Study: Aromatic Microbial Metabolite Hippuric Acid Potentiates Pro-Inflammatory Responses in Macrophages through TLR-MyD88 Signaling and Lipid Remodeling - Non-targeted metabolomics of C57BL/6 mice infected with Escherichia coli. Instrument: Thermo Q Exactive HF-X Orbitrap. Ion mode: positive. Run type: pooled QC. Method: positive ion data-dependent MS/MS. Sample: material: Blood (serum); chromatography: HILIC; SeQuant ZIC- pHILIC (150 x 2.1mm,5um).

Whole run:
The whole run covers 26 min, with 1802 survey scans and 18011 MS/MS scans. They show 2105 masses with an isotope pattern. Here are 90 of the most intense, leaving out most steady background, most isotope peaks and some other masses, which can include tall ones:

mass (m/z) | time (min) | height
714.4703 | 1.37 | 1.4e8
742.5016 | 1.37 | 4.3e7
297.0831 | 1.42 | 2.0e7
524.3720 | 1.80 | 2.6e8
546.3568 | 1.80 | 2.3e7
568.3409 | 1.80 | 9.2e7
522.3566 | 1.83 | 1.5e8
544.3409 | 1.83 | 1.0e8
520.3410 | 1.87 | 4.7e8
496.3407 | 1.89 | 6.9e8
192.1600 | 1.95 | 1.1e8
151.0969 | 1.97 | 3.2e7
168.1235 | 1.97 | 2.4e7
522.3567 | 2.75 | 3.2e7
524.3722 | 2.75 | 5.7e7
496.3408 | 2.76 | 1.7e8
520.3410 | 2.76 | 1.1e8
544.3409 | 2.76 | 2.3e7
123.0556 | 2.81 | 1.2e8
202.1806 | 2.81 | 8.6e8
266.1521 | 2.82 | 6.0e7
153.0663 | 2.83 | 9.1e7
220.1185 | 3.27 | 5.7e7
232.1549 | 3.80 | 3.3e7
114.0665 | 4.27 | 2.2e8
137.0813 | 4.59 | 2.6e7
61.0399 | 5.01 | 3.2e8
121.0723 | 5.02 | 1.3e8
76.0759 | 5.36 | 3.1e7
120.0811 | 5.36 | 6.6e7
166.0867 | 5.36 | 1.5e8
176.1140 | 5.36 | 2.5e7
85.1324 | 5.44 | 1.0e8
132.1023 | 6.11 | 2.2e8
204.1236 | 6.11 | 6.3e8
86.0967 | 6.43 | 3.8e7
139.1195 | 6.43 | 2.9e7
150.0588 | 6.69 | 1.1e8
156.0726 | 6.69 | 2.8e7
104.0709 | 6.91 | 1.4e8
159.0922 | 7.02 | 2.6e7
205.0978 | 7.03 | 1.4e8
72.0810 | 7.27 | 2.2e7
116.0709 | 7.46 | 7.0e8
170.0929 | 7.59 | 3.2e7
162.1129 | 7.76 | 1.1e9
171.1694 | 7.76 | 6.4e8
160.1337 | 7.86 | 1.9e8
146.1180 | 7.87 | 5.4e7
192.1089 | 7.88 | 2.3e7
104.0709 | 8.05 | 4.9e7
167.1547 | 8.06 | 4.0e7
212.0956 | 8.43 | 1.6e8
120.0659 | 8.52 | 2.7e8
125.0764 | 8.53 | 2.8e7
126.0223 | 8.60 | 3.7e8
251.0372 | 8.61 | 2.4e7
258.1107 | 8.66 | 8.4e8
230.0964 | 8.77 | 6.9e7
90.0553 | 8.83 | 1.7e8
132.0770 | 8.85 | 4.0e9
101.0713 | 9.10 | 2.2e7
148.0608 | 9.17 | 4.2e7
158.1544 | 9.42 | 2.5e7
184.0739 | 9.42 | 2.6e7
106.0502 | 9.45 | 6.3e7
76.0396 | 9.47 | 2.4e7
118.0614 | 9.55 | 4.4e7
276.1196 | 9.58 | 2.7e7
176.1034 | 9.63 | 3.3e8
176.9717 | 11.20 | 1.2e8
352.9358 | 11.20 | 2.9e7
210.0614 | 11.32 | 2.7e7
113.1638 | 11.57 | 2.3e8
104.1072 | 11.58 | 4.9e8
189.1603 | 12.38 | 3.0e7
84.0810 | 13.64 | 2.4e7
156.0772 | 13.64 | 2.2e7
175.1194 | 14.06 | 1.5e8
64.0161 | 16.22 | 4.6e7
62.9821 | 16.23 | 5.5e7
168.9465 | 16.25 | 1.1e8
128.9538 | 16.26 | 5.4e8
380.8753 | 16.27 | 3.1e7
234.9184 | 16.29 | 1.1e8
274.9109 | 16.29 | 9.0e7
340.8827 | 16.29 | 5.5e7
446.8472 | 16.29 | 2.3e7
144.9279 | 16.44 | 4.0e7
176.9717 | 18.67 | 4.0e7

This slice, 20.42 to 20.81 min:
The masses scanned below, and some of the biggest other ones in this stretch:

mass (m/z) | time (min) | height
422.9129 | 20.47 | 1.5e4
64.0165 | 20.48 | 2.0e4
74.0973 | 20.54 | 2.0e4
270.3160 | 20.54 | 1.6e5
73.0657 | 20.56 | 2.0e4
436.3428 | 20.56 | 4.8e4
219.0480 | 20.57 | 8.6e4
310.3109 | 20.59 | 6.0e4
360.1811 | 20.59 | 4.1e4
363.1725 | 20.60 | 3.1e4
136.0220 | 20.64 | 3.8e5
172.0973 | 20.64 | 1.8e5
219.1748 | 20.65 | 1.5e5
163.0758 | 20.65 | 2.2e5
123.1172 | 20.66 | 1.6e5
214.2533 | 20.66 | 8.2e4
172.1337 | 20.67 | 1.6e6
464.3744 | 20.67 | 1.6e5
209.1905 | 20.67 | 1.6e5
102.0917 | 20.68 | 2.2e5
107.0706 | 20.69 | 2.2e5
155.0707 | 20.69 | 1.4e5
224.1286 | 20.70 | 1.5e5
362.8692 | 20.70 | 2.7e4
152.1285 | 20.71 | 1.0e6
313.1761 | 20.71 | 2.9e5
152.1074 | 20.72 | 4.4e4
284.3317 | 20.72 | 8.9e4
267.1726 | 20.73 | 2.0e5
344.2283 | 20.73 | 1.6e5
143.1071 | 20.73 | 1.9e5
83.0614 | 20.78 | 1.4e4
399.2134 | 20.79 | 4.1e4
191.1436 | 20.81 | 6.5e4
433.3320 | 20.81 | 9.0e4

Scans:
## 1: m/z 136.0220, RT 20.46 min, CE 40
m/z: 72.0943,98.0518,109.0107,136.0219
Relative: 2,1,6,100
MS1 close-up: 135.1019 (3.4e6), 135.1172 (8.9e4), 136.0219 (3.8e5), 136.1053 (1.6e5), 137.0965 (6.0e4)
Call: The ion is C7H6NS+.
Peak assignments: 109.0107 = C6H5S+ loss of HCN; 136.0219 = C7H6NS+ precursor

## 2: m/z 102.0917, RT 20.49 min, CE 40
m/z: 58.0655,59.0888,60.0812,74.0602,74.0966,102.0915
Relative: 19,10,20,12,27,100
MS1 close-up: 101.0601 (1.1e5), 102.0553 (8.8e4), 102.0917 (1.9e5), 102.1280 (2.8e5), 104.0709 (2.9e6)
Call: The ion is C5H12NO+. May be an in-source fragment.
Peak assignments: 58.0655 = C3H8N+ loss of C2H4O; 60.0812 = C3H10N+ loss of C2H2O; 74.0602 = C3H8NO+ loss of C2H4; 74.0966 = C4H12N+ loss of CO; 102.0915 = C5H12NO+ precursor

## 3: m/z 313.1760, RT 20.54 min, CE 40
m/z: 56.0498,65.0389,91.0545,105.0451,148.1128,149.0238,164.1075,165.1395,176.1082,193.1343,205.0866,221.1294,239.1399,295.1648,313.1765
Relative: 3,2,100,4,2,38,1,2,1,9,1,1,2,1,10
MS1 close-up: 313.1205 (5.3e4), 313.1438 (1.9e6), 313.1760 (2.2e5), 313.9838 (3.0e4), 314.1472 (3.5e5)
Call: Tentative formulas, best first: C15H25N2O5+ 0.89. If right, neutral C15H24N2O5, [M+H]+. Under C15H25N2O5+: assigned product ions: 193.1343 C11H17N2O+, 149.0238 C8H5O3+, 91.0545 C7H7+. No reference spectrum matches. The spectrum may be mixed.

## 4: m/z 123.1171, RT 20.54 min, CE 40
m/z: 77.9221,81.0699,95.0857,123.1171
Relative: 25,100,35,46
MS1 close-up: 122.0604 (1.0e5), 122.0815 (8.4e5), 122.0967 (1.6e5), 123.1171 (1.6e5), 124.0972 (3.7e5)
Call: The ion is C9H15+.
Peak assignments: 81.0699 = C6H9+ loss of C3H6; 95.0857 = C7H11+ loss of C2H4; 123.1171 = C9H15+ precursor

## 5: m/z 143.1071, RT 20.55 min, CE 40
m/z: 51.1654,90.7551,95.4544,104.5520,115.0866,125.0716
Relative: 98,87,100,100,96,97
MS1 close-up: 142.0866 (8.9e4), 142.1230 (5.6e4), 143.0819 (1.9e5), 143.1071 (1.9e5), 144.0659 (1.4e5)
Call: The ion is C8H15O2+. A better scan would help confirm this. The spectrum may be mixed.

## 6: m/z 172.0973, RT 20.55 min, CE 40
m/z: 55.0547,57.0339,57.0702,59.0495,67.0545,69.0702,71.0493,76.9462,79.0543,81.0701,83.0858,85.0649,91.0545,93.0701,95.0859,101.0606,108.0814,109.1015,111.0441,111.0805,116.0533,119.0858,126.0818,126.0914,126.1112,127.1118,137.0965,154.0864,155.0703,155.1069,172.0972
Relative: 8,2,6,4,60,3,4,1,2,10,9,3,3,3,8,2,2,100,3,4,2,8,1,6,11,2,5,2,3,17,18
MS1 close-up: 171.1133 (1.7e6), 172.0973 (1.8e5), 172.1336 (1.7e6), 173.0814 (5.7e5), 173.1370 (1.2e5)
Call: The ion is C8H14NO3+. The spectrum may be mixed.

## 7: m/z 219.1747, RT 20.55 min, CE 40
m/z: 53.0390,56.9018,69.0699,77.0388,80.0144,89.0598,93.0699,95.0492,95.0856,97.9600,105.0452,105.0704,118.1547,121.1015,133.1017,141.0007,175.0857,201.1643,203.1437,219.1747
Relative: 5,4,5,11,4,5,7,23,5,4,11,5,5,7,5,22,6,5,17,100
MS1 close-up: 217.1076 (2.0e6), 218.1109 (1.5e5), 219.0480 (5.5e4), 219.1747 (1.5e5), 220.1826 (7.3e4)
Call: The ion is C15H23O+.
Peak assignments: 53.0390 = C4H5+; 69.0699 = C5H9+; 77.0388 = C6H5+; 93.0699 = C7H9+; 95.0492 = C6H7O+; 95.0856 = C7H11+; 105.0704 = C8H9+; 121.1015 = C9H13+ loss of C6H10O; 133.1017 = C10H13+ loss of C5H10O; 201.1643 = C15H21+ loss of H2O; 203.1437 = C14H19O+ loss of CH4; 219.1747 = C15H23O+ precursor

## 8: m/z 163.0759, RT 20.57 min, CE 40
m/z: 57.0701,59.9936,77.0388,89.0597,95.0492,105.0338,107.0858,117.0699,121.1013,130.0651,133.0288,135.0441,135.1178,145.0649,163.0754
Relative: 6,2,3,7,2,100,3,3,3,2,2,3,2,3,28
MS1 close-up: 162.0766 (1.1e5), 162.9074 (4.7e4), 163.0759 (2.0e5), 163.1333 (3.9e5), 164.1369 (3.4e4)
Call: The ion is C10H11O2+.
Possible structures for C10H10O2 [M+H]+ (probability): Allyl benzoate, C=CCOC(=O)c1ccccc1, p=0.20; Benzoylacetone, CC(=O)CC(=O)c1ccccc1, p=0.10; cyclopropyl benzoate, O=C(OC1CC1)c1ccccc1, p=0.06; other, p=0.64
Peak assignments: 105.0338 = C7H5O+ loss of C3H6O; 163.0754 = C10H11O2+ precursor

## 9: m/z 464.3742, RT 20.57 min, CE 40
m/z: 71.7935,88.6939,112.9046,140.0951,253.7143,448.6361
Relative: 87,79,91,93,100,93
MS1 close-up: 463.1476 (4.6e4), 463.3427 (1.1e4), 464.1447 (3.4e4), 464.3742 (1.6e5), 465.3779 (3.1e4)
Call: Ion formula probably C28H50NO4+. A better scan would help confirm this. Some main peaks are unassigned, so the spectrum may be mixed.

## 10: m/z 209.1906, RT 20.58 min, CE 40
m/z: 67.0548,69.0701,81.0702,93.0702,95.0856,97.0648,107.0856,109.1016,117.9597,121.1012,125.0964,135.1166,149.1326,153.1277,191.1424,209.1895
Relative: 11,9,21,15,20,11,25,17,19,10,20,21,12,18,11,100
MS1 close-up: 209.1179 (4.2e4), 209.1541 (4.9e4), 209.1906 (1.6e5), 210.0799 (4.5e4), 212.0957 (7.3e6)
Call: The ion is C14H25O+.
Peak assignments: 67.0548 = C5H7+; 69.0701 = C5H9+; 81.0702 = C6H9+; 93.0702 = C7H9+; 95.0856 = C7H11+; 97.0648 = C6H9O+; 107.0856 = C8H11+; 109.1016 = C8H13+; 121.1012 = C9H13+ loss of C5H12O; 125.0964 = C8H13O+ loss of C6H12; 135.1166 = C10H15+ loss of C4H10O; 149.1326 = C11H17+ loss of C3H8O; 153.1277 = C10H17O+ loss of C4H8; 209.1895 = C14H25O+ precursor

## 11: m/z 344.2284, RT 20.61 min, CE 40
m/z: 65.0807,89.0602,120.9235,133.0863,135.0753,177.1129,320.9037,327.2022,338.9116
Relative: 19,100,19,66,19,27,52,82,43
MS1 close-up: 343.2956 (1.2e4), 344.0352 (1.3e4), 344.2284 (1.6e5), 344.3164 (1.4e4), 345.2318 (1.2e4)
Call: heptaethylene glycol, OCCOCCOCCOCCOCCOCCOCCO or a close isomer (C14H30O8, [M+NH4]+).
Possible structures for C14H30O8 [M+NH4]+ (probability): heptaethylene glycol, OCCOCCOCCOCCOCCOCCOCCO, p=0.49; other, p=0.51
Peak assignments: 89.0602 = C4H9O2+; 133.0863 = C6H13O3+; 177.1129 = C8H17O4+; 327.2022 = C14H31O8+ loss of NH3

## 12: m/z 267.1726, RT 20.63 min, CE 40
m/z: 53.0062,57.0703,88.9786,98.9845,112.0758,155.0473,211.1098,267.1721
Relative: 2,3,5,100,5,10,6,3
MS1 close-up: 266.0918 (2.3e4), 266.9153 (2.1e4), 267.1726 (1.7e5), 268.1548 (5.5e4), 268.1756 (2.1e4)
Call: C12H27O4P, seen as [M+H]+; assigned to Tributyl phosphate, CCCCOP(=O)(OCCCC)OCCCC. Likely class: Organic phosphoric acids and derivatives.
Possible structures for C12H27O4P [M+H]+ (probability): Tributyl phosphate, CCCCOP(=O)(OCCCC)OCCCC, p=0.91; other, p=0.09
Peak assignments: 98.9845 = H4O4P+; 155.0473 = C4H12O4P+; 211.1098 = C8H20O4P+ loss of C4H8; 267.1721 = C12H28O4P+ precursor

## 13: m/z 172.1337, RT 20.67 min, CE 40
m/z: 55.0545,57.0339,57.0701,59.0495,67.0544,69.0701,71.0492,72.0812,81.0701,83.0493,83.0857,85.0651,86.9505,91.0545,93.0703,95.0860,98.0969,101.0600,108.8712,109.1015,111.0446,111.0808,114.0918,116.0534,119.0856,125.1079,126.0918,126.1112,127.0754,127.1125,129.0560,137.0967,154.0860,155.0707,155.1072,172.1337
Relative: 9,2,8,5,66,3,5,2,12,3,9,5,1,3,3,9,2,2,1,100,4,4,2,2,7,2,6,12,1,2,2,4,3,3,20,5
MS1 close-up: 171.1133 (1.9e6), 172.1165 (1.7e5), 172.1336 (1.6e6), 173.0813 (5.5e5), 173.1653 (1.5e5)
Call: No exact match. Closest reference: FA 9:2 ([M+H]+ 155.1067), shifted by +17.0265 (+H3N). That gives C9H18NO2+. Probably ammonia added, most simply the ammonium adduct of the same compound; the site is not known. The formula is firmer than the structure.
Peak assignments: 55.0545 = C4H7+; 57.0339 = C3H5O+; 57.0701 = C4H9+; 59.0495 = C3H7O+; 67.0544 = C5H7+; 69.0701 = C5H9+; 71.0492 = C4H7O+; 72.0812 = C4H10N+; 81.0701 = C6H9+ loss of C3H9NO2; 83.0857 = C6H11+ loss of C3H7NO2; 85.0651 = C5H9O+ loss of C4H9NO; 91.0545 = C7H7+; 93.0703 = C7H9+; 95.0860 = C7H11+ loss of C2H7NO2; 98.0969 = C6H12N+ loss of C3H6O2; 109.1015 = C8H13+ loss of CH5NO2; 111.0808 = C7H11O+ loss of C2H7NO; 114.0918 = C6H12NO+ loss of C3H6O; 119.0856 = C9H11+ loss of 2 H2O + NH3; 126.0918 = C7H12NO+ loss of C2H6O; 137.0967 = C9H13O+ loss of H2O + NH3; 155.1072 = C9H15O2+ loss of NH3; 172.1337 = C9H18NO2+ precursor

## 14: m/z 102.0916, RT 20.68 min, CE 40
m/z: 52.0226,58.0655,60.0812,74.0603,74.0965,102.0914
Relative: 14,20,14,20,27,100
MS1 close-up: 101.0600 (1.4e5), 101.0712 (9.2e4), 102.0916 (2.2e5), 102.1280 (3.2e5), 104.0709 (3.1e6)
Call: The ion is C5H12NO+. May be an in-source fragment.
Peak assignments: 58.0655 = C3H8N+ loss of C2H4O; 60.0812 = C3H10N+ loss of C2H2O; 74.0603 = C3H8NO+ loss of C2H4; 74.0965 = C4H12N+ loss of CO; 102.0914 = C5H12NO+ precursor

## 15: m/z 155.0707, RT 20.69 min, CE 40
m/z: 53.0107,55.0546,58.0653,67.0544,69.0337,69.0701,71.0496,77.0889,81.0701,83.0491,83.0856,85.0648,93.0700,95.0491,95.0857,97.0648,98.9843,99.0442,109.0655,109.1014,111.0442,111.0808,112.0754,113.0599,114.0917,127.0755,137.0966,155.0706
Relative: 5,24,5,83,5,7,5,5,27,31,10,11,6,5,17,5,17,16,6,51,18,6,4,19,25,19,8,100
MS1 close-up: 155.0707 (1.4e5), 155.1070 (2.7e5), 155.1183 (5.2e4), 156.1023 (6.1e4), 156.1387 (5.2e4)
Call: The ion is C8H11O3+.
Peak assignments: 55.0546 = C4H7+; 67.0544 = C5H7+ loss of C3H4O3; 69.0337 = C4H5O+ loss of C4H6O2; 69.0701 = C5H9+ loss of C3H2O3; 71.0496 = C4H7O+ loss of C4H4O2; 81.0701 = C6H9+ loss of C2H2O3; 83.0491 = C5H7O+ loss of C3H4O2; 83.0856 = C6H11+ loss of C2O3; 85.0648 = C5H9O+ loss of C3H2O2; 93.0700 = C7H9+ loss of CH2O3; 95.0491 = C6H7O+ loss of C2H4O2; 97.0648 = C6H9O+ loss of C2H2O2; 99.0442 = C5H7O2+ loss of C3H4O; 109.0655 = C7H9O+ loss of CH2O2; 111.0442 = C6H7O2+ loss of C2H4O; 111.0808 = C7H11O+ loss of CO2; 113.0599 = C6H9O2+ loss of C2H2O; 127.0755 = C7H11O2+ loss of CO; 155.0706 = C8H11O3+ precursor

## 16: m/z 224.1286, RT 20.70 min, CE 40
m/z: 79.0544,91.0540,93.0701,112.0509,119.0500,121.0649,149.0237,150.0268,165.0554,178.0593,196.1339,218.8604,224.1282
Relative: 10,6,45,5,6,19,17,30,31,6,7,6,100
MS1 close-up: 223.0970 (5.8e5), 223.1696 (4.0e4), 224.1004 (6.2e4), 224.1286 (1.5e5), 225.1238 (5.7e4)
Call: The ion is C12H18NO3+.
Peak assignments: 79.0544 = C6H7+; 91.0540 = C7H7+; 93.0701 = C7H9+; 119.0500 = C8H7O+; 121.0649 = C8H9O+; 165.0554 = C9H9O3+ loss of C3H9N; 196.1339 = C11H18NO2+ loss of CO; 224.1282 = C12H18NO3+ precursor

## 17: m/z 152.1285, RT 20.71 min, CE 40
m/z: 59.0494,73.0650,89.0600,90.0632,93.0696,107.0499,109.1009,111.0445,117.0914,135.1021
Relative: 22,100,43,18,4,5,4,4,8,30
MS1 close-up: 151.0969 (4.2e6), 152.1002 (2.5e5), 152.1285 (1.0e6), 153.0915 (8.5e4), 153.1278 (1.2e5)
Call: Ion C6H18NO3+, likely [M+NH4]+ of C6H14O3; structure open. Likely class: Organooxygen compounds.
Possible structures for C6H14O3 [M+NH4]+ (probability): 2-(2-Ethoxyethoxy)ethanol, CCOCCOCCO, p=0.60; other, p=0.40
Peak assignments: 59.0494 = C3H7O+; 73.0650 = C4H9O+; 89.0600 = C4H9O2+; 117.0914 = C6H13O2+ loss of H2O + NH3; 135.1021 = C6H15O3+ loss of NH3

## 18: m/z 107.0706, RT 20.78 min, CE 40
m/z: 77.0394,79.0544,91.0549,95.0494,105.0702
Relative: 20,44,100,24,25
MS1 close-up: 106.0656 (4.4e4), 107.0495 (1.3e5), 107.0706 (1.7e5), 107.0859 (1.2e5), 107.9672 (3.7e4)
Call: Ion formula probably C4H11O3+. The spectrum may be mixed.

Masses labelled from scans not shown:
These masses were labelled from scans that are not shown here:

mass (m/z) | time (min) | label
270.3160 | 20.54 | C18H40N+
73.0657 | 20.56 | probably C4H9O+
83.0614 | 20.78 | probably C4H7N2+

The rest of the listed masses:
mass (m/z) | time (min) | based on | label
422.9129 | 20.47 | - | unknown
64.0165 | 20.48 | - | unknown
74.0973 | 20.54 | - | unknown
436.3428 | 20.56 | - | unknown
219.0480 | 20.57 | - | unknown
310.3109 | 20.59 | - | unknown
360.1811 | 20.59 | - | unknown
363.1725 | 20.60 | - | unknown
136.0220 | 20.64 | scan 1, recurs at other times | C7H6NS+ (perhaps background, or a peak's tail)
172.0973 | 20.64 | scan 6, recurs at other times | probably C8H14NO3+ (the spectrum may be mixed) (perhaps background, or a peak's tail)
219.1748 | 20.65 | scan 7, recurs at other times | C15H23O+ (perhaps background, or a peak's tail)
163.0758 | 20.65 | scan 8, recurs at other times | C10H11O2+ (perhaps background, or a peak's tail)
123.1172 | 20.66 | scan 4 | C9H15+
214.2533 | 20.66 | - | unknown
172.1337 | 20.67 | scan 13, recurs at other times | C9H18NO2+ (perhaps background, or a peak's tail)
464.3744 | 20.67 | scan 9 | tentatively C28H50NO4+ (the spectrum may be mixed)
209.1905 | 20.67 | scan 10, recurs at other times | C14H25O+ (perhaps background, or a peak's tail)
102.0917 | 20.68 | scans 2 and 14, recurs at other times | C5H12NO+ (perhaps background, or a peak's tail)
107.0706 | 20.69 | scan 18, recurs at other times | tentatively C4H11O3+ (the spectrum may be mixed) (perhaps background, or a peak's tail)
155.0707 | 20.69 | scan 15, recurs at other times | C8H11O3+ (perhaps background, or a peak's tail)
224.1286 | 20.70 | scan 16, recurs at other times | C12H18NO3+ (perhaps background, or a peak's tail)
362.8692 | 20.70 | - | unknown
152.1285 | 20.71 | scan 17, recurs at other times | probably C6H14O3 [M+NH4]+ (perhaps background, or a peak's tail)
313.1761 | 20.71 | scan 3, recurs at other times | unknown (perhaps background, or a peak's tail)
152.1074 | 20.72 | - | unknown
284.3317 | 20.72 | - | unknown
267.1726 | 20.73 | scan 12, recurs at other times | Tributyl phosphate, C12H27O4P [M+H]+, usually a lab contaminant (perhaps background, or a peak's tail)
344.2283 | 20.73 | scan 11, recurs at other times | heptaethylene glycol or an isomer, C14H30O8 [M+NH4]+, usually a lab contaminant (perhaps background, or a peak's tail)
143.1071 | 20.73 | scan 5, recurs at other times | probably C8H15O2+ (the spectrum may be mixed) (perhaps background, or a peak's tail)
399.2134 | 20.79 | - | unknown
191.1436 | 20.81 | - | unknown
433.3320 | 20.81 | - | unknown